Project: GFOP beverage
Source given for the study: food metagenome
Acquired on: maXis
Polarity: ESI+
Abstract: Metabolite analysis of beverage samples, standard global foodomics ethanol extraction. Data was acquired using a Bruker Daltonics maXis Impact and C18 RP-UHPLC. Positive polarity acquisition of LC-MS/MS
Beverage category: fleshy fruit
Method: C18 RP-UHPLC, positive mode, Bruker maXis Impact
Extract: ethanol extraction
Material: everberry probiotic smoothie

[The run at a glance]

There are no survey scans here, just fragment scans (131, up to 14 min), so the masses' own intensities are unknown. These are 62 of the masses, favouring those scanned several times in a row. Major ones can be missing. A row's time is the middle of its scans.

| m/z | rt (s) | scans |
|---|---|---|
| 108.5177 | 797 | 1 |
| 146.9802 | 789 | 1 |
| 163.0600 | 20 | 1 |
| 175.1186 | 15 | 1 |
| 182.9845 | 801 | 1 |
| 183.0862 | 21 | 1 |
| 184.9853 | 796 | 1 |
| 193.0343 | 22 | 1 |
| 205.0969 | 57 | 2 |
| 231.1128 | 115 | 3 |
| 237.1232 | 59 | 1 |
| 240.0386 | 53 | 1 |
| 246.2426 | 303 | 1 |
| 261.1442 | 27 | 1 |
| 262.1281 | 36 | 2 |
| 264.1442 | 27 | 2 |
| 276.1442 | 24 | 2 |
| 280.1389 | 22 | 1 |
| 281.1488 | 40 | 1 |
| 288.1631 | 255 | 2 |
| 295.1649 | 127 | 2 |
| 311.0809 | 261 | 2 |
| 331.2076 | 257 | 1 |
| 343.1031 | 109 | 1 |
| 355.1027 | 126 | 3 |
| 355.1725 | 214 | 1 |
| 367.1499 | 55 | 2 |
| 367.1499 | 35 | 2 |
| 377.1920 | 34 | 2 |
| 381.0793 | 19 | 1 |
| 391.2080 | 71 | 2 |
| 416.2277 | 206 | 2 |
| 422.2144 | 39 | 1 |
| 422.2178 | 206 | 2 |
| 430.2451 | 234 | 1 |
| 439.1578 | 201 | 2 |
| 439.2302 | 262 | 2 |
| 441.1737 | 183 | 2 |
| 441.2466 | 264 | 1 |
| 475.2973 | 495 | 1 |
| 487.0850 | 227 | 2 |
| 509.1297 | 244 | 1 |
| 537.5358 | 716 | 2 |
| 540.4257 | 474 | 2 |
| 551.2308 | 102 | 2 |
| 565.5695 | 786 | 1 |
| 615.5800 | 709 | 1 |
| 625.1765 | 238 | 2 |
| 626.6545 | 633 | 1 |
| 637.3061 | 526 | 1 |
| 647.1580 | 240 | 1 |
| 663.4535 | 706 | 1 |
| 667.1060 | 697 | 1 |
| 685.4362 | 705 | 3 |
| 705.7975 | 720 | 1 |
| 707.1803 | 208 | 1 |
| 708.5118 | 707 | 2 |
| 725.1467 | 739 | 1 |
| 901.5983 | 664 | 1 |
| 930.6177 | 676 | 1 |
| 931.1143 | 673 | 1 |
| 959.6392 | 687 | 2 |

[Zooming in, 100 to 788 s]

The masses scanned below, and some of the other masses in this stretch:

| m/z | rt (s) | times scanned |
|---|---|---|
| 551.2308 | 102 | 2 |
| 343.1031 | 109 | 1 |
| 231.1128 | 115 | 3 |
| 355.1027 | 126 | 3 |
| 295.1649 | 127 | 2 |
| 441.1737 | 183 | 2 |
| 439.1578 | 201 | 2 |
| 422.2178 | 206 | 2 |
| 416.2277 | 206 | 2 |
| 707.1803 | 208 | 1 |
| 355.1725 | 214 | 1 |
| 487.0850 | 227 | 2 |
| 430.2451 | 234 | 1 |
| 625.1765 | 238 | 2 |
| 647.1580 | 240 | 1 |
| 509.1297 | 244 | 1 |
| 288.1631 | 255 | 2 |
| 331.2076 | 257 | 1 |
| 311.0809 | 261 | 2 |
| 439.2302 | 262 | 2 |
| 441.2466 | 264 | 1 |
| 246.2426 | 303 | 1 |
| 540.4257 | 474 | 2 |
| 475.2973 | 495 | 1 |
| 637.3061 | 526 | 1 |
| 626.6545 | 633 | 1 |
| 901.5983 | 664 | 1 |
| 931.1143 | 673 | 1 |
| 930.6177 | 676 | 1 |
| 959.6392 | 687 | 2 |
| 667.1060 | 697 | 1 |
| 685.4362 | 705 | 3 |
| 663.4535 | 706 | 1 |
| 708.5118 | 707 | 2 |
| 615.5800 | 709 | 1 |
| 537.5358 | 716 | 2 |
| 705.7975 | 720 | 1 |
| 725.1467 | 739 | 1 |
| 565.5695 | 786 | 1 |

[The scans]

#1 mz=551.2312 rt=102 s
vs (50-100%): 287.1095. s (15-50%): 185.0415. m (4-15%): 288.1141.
Ion formula probably C22H40NaO14+.
Peak assignments:
m/z 185.0415 C6H10NaO5+
m/z 287.1095 C11H20NaO7+

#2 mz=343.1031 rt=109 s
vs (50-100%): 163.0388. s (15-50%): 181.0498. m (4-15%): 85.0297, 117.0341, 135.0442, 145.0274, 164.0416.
Tentatively Caffeic acid hexoside, O=C(C=Cc1ccc(O)c(O)c1)OC1OC(CO)C(O)C(O)C1O or a related isomer (C15H18O9, [M+H]+). Class: Cinnamic acids and derivatives.
Peak assignments:
m/z 117.0341 C8H5O+
m/z 135.0442 C8H7O2+
m/z 145.0274 C9H5O2+ (C6H14O7 lost)
m/z 163.0388 C9H7O3+ (C6H12O6 lost)
m/z 181.0498 C9H9O4+ (C6H10O5 lost)

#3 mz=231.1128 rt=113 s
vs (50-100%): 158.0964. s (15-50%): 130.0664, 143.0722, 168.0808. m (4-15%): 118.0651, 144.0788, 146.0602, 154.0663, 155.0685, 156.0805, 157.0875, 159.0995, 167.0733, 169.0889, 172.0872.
Putatively Tetrahydroharman-3-carboxylic acid (C13H14N2O2, [M+H]+): c12[nH]c3ccccc3c1CC(C(=O)O)NC2C. Compound class: Alkaloids and derivatives / Harmala alkaloids.
Peak assignments:
m/z 118.0651 C8H8N+ (C5H7NO2 lost)
m/z 143.0722 C10H9N+•
m/z 146.0602 C9H8NO+ (C4H7NO lost)
m/z 154.0663 C11H8N+ (C2H7NO2 lost)
m/z 156.0805 C11H10N+ (C2H5NO2 lost)
m/z 158.0964 C11H12N+ (C2H3NO2 lost)
m/z 168.0808 C12H10N+ (CH5NO2 lost)

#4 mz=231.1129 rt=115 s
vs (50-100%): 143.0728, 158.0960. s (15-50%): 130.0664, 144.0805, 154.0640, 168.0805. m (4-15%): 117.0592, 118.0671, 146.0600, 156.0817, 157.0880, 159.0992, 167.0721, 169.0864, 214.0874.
C13H14N2O2, seen as [M+H]+. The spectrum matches Tetrahydroharman-3-carboxylic acid, CC1NC(C(=O)O)Cc2c1[nH]c1ccccc21 (MSI level 2). Stereochemistry is not determined. Compound class: Alkaloids and derivatives > Harmala alkaloids.
Peak assignments:
m/z 143.0728 C10H9N+•
m/z 144.0805 C10H10N+ (C3H5NO2 lost)
m/z 146.0600 C9H8NO+ (C4H7NO lost)
m/z 156.0817 C11H10N+ (C2H5NO2 lost)
m/z 158.0960 C11H12N+ (C2H3NO2 lost)
m/z 168.0805 C12H10N+ (CH5NO2 lost)
m/z 214.0874 C13H12NO2+ (NH3 lost)

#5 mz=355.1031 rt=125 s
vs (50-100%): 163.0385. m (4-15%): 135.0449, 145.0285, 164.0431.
Level 2: Chlorogenic Acid | C16H18O9 | [M+H]+ | c1(O)ccc(C=CC(=O)OC2CC(O)(C(=O)O)CC(O)C2O)cc1O Alternative with the same formula: Cryptochlorogenic acid (O=C(C=Cc1ccc(O)c(O)c1)OC1C(O)CC(O)(C(=O)O)CC1O). Class: Organooxygen compounds.
Peak assignments:
m/z 135.0449 C8H7O2+
m/z 145.0285 C9H5O2+
m/z 163.0385 C9H7O3+ (C7H12O6 lost)

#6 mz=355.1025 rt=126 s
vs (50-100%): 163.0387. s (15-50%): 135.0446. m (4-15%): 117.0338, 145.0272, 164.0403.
C16H18O9, seen as [M+H]+. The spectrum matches Chlorogenic Acid, c1(C=CC(=O)OC2CC(O)(C(=O)O)CC(O)C2O)ccc(O)c(O)c1 (MSI level 2). The isomer Cryptochlorogenic acid (O=C(C=Cc1ccc(O)c(O)c1)OC1C(O)CC(O)(C(=O)O)CC1O) fits about as well. (Organic oxygen compounds > Organooxygen compounds).
Peak assignments:
m/z 117.0338 C8H5O+
m/z 135.0446 C8H7O2+
m/z 163.0387 C9H7O3+ (C7H12O6 lost)

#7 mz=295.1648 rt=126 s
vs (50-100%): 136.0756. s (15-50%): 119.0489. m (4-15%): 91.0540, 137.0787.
H-Tyr-Leu-OH, CC(C)CC(NC(=O)C(N)Cc1ccc(O)cc1)C(=O)O or a close isomer (C15H22N2O4, [M+H]+). Class: Carboxylic acids and derivatives.
Structure candidates for C15H22N2O4 [M+H]+, most likely first:
41% H-Tyr-Leu-OH, CC(C)CC(NC(=O)C(N)Cc1ccc(O)cc1)C(=O)O
9% H-Tyr-Ile-OH, CCC(C)C(NC(=O)C(N)Cc1ccc(O)cc1)C(=O)O
50% other
Peak assignments:
m/z 91.0540 C7H7+
m/z 119.0489 C8H7O+ (C7H16N2O3 lost)
m/z 136.0756 C8H10NO+ (C7H13NO3 lost)

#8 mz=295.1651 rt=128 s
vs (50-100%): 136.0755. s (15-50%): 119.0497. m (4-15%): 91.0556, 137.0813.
[M+H]+, C15H22N2O4, CC(C)CC(NC(=O)C(N)Cc1ccc(O)cc1)C(=O)O, H-Tyr-Leu-OH [level 2] Alternative with the same formula: H-Tyr-Ile-OH (CCC(C)C(NC(=O)C(N)Cc1ccc(O)cc1)C(=O)O). (Carboxylic acids and derivatives).
Peak assignments:
m/z 119.0497 C8H7O+ (C7H16N2O3 lost)
m/z 136.0755 C8H10NO+ (C7H13NO3 lost)

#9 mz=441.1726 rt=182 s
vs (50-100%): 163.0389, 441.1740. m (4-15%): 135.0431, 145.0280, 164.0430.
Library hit: O=C(C=Cc1ccc(O)c(O)c1)OCC1OC(OC2CCCCC2O)C(O)C(O)C1O; C21H28O10; [M+H]+. No standard was run, so an isomer is possible. Compound class: Phenylpropanoids and polyketides / Cinnamic acids and derivatives.
Peak assignments:
m/z 135.0431 C8H7O2+
m/z 145.0280 C9H5O2+
m/z 163.0389 C9H7O3+
m/z 441.1740 C21H29O10+ precursor

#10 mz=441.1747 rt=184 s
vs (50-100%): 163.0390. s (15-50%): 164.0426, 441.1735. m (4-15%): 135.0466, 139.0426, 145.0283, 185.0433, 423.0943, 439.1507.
Ion formula probably C21H29O10+.
Structure candidates for C21H28O10 [M+H]+, most likely first:
17% Grandidentoside, O=C(C=Cc1ccc(O)c(O)c1)OC1C(OC2CCCCC2O)OC(CO)C(O)C1O
9% O=C(C=Cc1ccc(O)c(O)c1)OC1C(O)C(CO)OC(OC2CCCCC2O)C1O
3% O=C(C=Cc1ccc(O)c(O)c1)OCC1OC(OC2CCCCC2O)C(O)C(O)C1O
3% C=C(COC(=O)C=Cc1ccc(O)c(O)c1)C(C)COC1OC(CO)C(O)C(O)C1O
68% other
Peak assignments:
m/z 145.0283 C9H5O2+
m/z 163.0390 C9H7O3+
m/z 185.0433 C8H9O5+
m/z 441.1735 C21H29O10+ precursor

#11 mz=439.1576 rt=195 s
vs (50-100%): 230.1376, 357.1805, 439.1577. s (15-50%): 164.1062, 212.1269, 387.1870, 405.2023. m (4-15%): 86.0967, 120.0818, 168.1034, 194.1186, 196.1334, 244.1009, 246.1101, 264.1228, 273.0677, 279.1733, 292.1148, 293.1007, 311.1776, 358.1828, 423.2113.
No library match. No formula scored well. Precursor loses C6H10O4 to 293.1007. Small ions: 120.0818 C8H10N+, 86.0967 C5H12N+. Commonly read as 120.0818 (phenylalanine immonium), 86.0967 (leucine or isoleucine immonium), though other structures fit.

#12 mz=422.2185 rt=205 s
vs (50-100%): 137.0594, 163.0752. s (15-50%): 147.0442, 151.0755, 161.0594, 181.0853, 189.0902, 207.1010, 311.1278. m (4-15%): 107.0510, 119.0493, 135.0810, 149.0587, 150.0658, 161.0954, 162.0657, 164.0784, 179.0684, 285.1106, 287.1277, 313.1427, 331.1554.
Ion C22H32NO7+, likely [M+NH4]+ of C22H28O7; structure open.
Peak assignments:
m/z 119.0493 C8H7O+
m/z 135.0810 C9H11O+
m/z 137.0594 C8H9O2+
m/z 147.0442 C9H7O2+
m/z 149.0587 C9H9O2+
m/z 151.0755 C9H11O2+
m/z 161.0594 C10H9O2+
m/z 161.0954 C11H13O+
m/z 163.0752 C10H11O2+
m/z 181.0853 C10H13O3+
m/z 189.0902 C12H13O2+
m/z 207.1010 C12H15O3+
m/z 287.1277 C17H19O4+ (C5H13NO3 lost)
m/z 311.1278 C19H19O4+
m/z 313.1427 C19H21O4+
m/z 331.1554 C19H23O5+ (C3H9NO2 lost)

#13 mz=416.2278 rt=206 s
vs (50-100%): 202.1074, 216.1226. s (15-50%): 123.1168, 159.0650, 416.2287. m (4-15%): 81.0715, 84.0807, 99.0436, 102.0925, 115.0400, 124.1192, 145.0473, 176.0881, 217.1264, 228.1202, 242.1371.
Ion C20H34NO8+, likely [M+H]+ of C20H33NO8; structure open.
Structure candidates for C20H33NO8 [M+H]+, most likely first:
17% COC(=O)CCC(=O)OCCN1C(C)(C)CC(OC(=O)CCC(=O)O)CC1(C)C (in silico)
83% other
Peak assignments:
m/z 84.0807 C5H10N+
m/z 99.0436 C5H7O2+
m/z 102.0925 C5H12NO+
m/z 115.0400 C5H7O3+
m/z 123.1168 C9H15+
m/z 159.0650 C7H11O4+
m/z 202.1074 C9H16NO4+
m/z 216.1226 C10H18NO4+
m/z 242.1371 C12H20NO4+ (C8H14O4 lost)
m/z 416.2287 C20H34NO8+ precursor

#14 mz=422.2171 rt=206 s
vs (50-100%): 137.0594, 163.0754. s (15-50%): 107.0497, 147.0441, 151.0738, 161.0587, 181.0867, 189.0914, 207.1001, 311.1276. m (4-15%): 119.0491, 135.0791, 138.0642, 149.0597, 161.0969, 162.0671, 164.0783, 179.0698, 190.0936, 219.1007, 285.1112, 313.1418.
Ion C22H32NO7+, likely [M+NH4]+ of C22H28O7; structure open.
Peak assignments:
m/z 107.0497 C7H7O+
m/z 119.0491 C8H7O+
m/z 137.0594 C8H9O2+
m/z 147.0441 C9H7O2+
m/z 149.0597 C9H9O2+
m/z 161.0587 C10H9O2+
m/z 161.0969 C11H13O+
m/z 162.0671 C10H10O2+•
m/z 163.0754 C10H11O2+
m/z 179.0698 C10H11O3+
m/z 181.0867 C10H13O3+
m/z 189.0914 C12H13O2+
m/z 219.1007 C13H15O3+
m/z 311.1276 C19H19O4+
m/z 313.1418 C19H21O4+

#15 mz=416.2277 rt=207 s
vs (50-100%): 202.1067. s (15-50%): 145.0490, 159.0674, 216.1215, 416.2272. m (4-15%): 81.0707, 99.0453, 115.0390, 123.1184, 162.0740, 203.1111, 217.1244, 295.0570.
Ion C20H34NO8+, likely [M+H]+ of C20H33NO8; structure open.
Structure candidates for C20H33NO8 [M+H]+, most likely first:
21% COC(=O)CCC(=O)OC1CC(C)(C)N(CCOC(=O)CCC(=O)O)C(C)(C)C1 (in silico)
79% other
Peak assignments:
m/z 81.0707 C6H9+
m/z 115.0390 C5H7O3+
m/z 145.0490 C6H9O4+
m/z 159.0674 C10H9NO+•
m/z 202.1067 C9H16NO4+
m/z 416.2272 C20H34NO8+ precursor

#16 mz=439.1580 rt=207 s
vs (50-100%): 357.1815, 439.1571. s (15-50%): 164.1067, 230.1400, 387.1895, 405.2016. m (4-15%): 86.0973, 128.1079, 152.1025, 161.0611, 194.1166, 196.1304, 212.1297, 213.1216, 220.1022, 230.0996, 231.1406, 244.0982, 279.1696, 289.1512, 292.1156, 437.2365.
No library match. No formula scored well. Small ions: 128.1079 C7H14NO+, 86.0973 C5H12N+. Commonly read as 86.0973 (leucine or isoleucine immonium), though other structures fit.

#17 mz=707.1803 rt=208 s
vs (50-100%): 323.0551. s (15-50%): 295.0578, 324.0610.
Ion formula probably C32H35O18+.
Peak assignments:
m/z 323.0551 C18H11O6+

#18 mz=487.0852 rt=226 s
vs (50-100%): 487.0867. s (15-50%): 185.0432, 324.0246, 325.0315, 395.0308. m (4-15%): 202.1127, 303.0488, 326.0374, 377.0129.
Hyperoside, O=c1c(OC2OC(CO)C(O)C(O)C2O)c(-c2ccc(O)c(O)c2)oc2cc(O)cc(O)c12 or a close isomer (C21H20O12, [M+Na]+). Class: Flavonoids.
Structure candidates for C21H20O12 [M+Na]+, most likely first:
40% Hyperoside, O=c1c(OC2OC(CO)C(O)C(O)C2O)c(-c2ccc(O)c(O)c2)oc2cc(O)cc(O)c12
4% Spiraeoside, O=c1c(O)c(-c2ccc(OC3OC(CO)C(O)C(O)C3O)c(O)c2)oc2cc(O)cc(O)c12
56% other
Peak assignments:
m/z 185.0432 C6H10NaO5+
m/z 324.0246 C15H9NaO7+•
m/z 325.0315 C15H10NaO7+ (C6H10O5 lost)
m/z 487.0867 C21H20NaO12+ precursor

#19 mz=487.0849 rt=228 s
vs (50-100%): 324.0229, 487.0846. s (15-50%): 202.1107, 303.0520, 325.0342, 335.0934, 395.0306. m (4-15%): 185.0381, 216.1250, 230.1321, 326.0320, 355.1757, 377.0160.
Hyperoside, O=c1c(OC2OC(CO)C(O)C(O)C2O)c(-c2ccc(O)c(O)c2)oc2cc(O)cc(O)c12 or a close isomer (C21H20O12, [M+Na]+). Class: Flavonoids.
Structure candidates for C21H20O12 [M+Na]+, most likely first:
39% Hyperoside, O=c1c(OC2OC(CO)C(O)C(O)C2O)c(-c2ccc(O)c(O)c2)oc2cc(O)cc(O)c12
4% Spiraeoside, O=c1c(O)c(-c2ccc(OC3OC(CO)C(O)C(O)C3O)c(O)c2)oc2cc(O)cc(O)c12
57% other
Peak assignments:
m/z 303.0520 C15H11O7+ (C6H9NaO5 lost)
m/z 324.0229 C15H9NaO7+•
m/z 335.0934 C20H15O5+
m/z 377.0160 C16H9O11+ (C5H11NaO lost)
m/z 487.0846 C21H20NaO12+ precursor

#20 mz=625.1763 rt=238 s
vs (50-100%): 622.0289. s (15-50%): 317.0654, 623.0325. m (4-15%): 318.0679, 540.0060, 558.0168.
Composition C28H33O16+; not identified further. Much of the strong signal is not assigned to this ion.

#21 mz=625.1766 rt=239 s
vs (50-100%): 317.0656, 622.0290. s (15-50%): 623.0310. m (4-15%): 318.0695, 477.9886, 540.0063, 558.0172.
Composition C28H33O16+; not identified further. Much of the strong signal is not assigned to this ion.

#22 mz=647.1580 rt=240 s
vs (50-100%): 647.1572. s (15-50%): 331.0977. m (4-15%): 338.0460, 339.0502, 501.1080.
Likely isorhamnetin-3-O-rutinoside, COc1cc(-c2oc3cc(O)cc(O)c3c(=O)c2OC2OC(COC3OC(C)C(O)C(O)C3O)C(O)C(O)C2O)ccc1O or a close isomer (C28H32O16, [M+Na]+). Class: Flavonoids.
Peak assignments:
m/z 339.0502 C18H11O7+
m/z 647.1572 C28H32NaO16+ precursor

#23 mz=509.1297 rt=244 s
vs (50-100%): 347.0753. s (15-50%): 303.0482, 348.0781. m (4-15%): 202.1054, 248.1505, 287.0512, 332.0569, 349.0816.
Likely Syringetin-3-O-glucoside, COc1cc(-c2oc3cc(O)cc(O)c3c(=O)c2OC2OC(CO)C(O)C(O)C2O)cc(OC)c1O or a close isomer (C23H24O13, [M+H]+). Class: Flavonoids.
Structure candidates for C23H24O13 [M+H]+, most likely first:
15% Syringetin-3-O-glucoside, COc1cc(-c2oc3cc(O)cc(O)c3c(=O)c2OC2OC(CO)C(O)C(O)C2O)cc(OC)c1O
85% other
Peak assignments:
m/z 303.0482 C15H11O7+
m/z 347.0753 C17H15O8+ (C6H10O5 lost)

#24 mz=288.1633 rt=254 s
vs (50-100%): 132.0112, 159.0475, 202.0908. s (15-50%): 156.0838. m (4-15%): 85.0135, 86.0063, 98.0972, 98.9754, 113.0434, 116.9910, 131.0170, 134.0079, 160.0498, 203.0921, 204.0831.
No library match. Candidate ion formulas, none certain: C14H26NO3S+ 0.77. If right, neutral C14H25NO3S, [M+H]+. Assuming C14H26NO3S+: peaks explained: 204.0831 C12H14NS+, 202.0908 C9H16NO2S+, 159.0475 C7H11O2S+, 156.0838 C8H14NS+, 132.0112 C4H6NO2S+, 131.0170 C5H7O2S+, 98.0972 C6H12N+, 86.0063 C3H4NS+.

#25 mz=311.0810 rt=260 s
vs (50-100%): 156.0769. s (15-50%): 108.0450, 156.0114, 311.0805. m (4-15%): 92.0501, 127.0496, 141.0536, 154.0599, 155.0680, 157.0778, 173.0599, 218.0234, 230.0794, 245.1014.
[M+H]+ of C12H14N4O4S, probably Sulfadimethoxine, COc1cc(NS(=O)(=O)c2ccc(N)cc2)nc(OC)n1. Class: Benzene and substituted derivatives.
Structure candidates for C12H14N4O4S [M+H]+, most likely first:
79% Sulfadimethoxine, COc1cc(NS(=O)(=O)c2ccc(N)cc2)nc(OC)n1
9% sulphamoprine, COc1cc(OC)nc(NS(=O)(=O)c2ccc(N)cc2)n1
5% Sulfadoxine, COc1ncnc(NS(=O)(=O)c2ccc(N)cc2)c1OC
7% other
Peak assignments:
m/z 92.0501 C6H6N+ from *c1ccc(N)cc1
m/z 108.0450 C6H6NO+
m/z 127.0496 C5H7N2O2+ (C7H8N2O2S lost)
m/z 156.0114 C6H6NO2S+ from *S(=O)(=O)c1ccc(N)cc1
m/z 156.0769 C6H10N3O2+ from *Nc1cc(OC)nc(OC)n1
m/z 218.0234 C6H8N3O4S+ from *S(=O)(=O)Nc1cc(OC)nc(OC)n1
m/z 311.0805 C12H15N4O4S+ precursor

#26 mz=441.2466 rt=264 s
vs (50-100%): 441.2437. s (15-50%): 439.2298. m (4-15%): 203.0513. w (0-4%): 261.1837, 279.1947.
Ion C21H38NaO8+, likely [M+Na]+ of C21H38O8; structure open.

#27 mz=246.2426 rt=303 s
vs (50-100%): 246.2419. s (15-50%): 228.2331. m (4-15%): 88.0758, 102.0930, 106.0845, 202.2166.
Composition C14H32NO2+; not identified further. Class: Fatty Acyls.
Peak assignments:
m/z 202.2166 C12H28NO+ (C2H4O lost)
m/z 228.2331 C14H30NO+ (H2O lost)
m/z 246.2419 C14H32NO2+ precursor

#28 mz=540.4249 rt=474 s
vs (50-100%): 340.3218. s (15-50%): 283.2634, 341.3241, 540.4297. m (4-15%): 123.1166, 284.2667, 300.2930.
Ion C31H58NO6+, likely [M+H]+ of C31H57NO6; structure open. Class: Fatty Acyls.
Structure candidates for C31H57NO6 [M+H]+, most likely first:
23% CCCCCCCCCCCCCCCC(=O)OCCN1C(C)(C)CC(OC(=O)CCC(=O)O)CC1(C)C (in silico)
77% other
Peak assignments:
m/z 123.1166 C9H15+
m/z 283.2634 C18H35O2+
m/z 340.3218 C21H42NO2+
m/z 540.4297 C31H58NO6+ precursor

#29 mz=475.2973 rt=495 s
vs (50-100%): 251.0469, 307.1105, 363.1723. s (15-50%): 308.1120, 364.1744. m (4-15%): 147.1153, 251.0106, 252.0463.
Ion C28H44O4P+, likely [M+H]+ of C28H43O4P; structure open. Class: Organic phosphoric acids and derivatives.
Peak assignments:
m/z 251.0469 C12H12O4P+
m/z 307.1105 C16H20O4P+ (C12H24 lost)
m/z 363.1723 C20H28O4P+ (C8H16 lost)

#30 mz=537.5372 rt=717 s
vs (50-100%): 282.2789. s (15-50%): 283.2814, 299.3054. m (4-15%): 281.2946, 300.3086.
Tentatively N-[2-(hexadecanoylamino)ethyl]hexadecanamide, CCCCCCCCCCCCCCCC(=O)NCCNC(=O)CCCCCCCCCCCCCCC or a related isomer (C34H68N2O2, [M+H]+). Class: Fatty Acyls.
Peak assignments:
m/z 281.2946 C18H37N2+
m/z 282.2789 C18H36NO+
m/z 299.3054 C18H39N2O+

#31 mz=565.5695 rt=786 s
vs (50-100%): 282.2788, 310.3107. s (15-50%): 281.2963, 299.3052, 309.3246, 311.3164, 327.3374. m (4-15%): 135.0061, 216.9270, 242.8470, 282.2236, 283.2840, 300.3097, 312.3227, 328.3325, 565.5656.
Ion C36H73N2O2+, likely [M+H]+ of C36H72N2O2; structure open. Class: Fatty Acyls.
Structure candidates for C36H72N2O2 [M+H]+, most likely first:
60% N-[2-(hexadecanoylamino)ethyl]octadecanamide, CCCCCCCCCCCCCCCCCC(=O)NCCNC(=O)CCCCCCCCCCCCCCC
40% other
Peak assignments:
m/z 281.2963 C18H37N2+
m/z 282.2788 C18H36NO+
m/z 299.3052 C18H39N2O+
m/z 309.3246 C20H41N2+
m/z 310.3107 C20H40NO+
m/z 327.3374 C20H43N2O+
m/z 565.5656 C36H73N2O2+ precursor

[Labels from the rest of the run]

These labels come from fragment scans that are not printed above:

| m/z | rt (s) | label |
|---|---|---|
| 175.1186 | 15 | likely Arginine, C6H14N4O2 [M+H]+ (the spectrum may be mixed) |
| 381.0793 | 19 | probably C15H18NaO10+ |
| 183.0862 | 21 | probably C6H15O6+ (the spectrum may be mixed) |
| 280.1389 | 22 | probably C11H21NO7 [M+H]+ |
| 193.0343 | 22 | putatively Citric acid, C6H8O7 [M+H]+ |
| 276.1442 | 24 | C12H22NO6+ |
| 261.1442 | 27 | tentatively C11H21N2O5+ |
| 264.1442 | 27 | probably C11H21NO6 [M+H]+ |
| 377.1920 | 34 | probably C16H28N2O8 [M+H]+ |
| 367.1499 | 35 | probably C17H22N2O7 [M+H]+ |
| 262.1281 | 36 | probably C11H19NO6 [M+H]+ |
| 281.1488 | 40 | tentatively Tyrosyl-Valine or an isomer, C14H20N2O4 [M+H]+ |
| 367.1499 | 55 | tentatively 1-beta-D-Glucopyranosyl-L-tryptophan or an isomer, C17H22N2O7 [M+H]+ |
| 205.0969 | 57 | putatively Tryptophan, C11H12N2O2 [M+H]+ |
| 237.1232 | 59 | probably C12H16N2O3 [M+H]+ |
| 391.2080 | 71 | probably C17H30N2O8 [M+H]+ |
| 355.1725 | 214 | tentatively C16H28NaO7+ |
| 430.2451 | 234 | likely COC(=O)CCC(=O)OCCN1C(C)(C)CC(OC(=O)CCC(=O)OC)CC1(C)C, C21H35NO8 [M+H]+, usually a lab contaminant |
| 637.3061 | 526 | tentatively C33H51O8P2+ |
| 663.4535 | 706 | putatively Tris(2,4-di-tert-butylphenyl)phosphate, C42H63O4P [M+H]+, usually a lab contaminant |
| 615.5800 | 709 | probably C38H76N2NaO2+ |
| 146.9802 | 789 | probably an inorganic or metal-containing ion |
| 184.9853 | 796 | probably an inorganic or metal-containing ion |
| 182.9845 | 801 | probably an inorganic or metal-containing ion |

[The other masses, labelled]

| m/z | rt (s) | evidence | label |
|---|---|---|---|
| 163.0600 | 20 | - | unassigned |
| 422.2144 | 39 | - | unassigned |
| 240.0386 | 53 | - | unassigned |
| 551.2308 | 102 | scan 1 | tentatively C22H40NaO14+ |
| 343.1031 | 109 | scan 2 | tentatively Caffeic acid hexoside or an isomer, C15H18O9 [M+H]+ |
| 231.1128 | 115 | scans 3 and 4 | putatively Tetrahydroharman-3-carboxylic acid, C13H14N2O2 [M+H]+ |
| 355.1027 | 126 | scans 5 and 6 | putatively Chlorogenic Acid or an isomer, C16H18O9 [M+H]+ |
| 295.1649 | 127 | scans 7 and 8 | H-Tyr-Leu-OH or an isomer, C15H22N2O4 [M+H]+ |
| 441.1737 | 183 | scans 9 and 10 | putatively O=C(C=Cc1ccc(O)c(O)c1)OCC1OC(OC2CCCCC2O)C(O)C(O)C1O or an isomer, C21H28O10 [M+H]+ |
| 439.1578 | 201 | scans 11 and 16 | unassigned |
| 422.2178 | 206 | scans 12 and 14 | probably C22H28O7 [M+NH4]+ |
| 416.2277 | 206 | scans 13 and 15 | probably C20H33NO8 [M+H]+ |
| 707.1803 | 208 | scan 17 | tentatively C32H35O18+ |
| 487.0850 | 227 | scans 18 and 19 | Hyperoside or an isomer, C21H20O12 [M+Na]+ |
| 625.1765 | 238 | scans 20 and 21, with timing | probably [M+H]+ of the molecule that gives 647.1580 (likely isorhamnetin-3-O-rutinoside or an isomer) |
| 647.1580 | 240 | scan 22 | likely isorhamnetin-3-O-rutinoside or an isomer, C28H32O16 [M+Na]+ |
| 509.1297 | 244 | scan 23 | likely Syringetin-3-O-glucoside or an isomer, C23H24O13 [M+H]+ |
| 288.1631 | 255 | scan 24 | unassigned |
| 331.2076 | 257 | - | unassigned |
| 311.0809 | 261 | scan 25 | likely Sulfadimethoxine, C12H14N4O4S [M+H]+, often an added standard |
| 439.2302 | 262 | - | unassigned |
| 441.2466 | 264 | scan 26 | probably C21H38O8 [M+Na]+ |
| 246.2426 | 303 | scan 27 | C14H32NO2+ |
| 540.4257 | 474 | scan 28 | probably C31H57NO6 [M+H]+ |
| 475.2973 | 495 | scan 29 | probably C28H43O4P [M+H]+ |
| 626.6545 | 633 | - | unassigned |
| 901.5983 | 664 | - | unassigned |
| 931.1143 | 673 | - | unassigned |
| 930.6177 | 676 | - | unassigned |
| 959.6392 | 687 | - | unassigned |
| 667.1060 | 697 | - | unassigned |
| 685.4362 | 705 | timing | probably [M+Na]+ of the molecule that gives 663.4535 (putatively Tris(2,4-di-tert-butylphenyl)phosphate), usually a lab contaminant |
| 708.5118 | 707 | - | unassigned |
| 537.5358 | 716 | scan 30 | tentatively N-[2-(hexadecanoylamino)ethyl]hexadecanamide or an isomer, C34H68N2O2 [M+H]+, usually a lab contaminant |
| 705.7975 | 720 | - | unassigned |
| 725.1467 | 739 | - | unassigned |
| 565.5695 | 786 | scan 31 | probably C36H72N2O2 [M+H]+ |
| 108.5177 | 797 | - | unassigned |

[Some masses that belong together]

- At 240 s, 2 masses probably come from one molecule, likely isorhamnetin-3-O-rutinoside or an isomer (C28H32O16): 647.1580 [M+Na]+ and 625.1765 [M+H]+.
- At 706 s, 2 masses probably come from one molecule, putatively Tris(2,4-di-tert-butylphenyl)phosphate (C42H63O4P), usually a lab contaminant: 663.4535 [M+H]+ and 685.4362 [M+Na]+.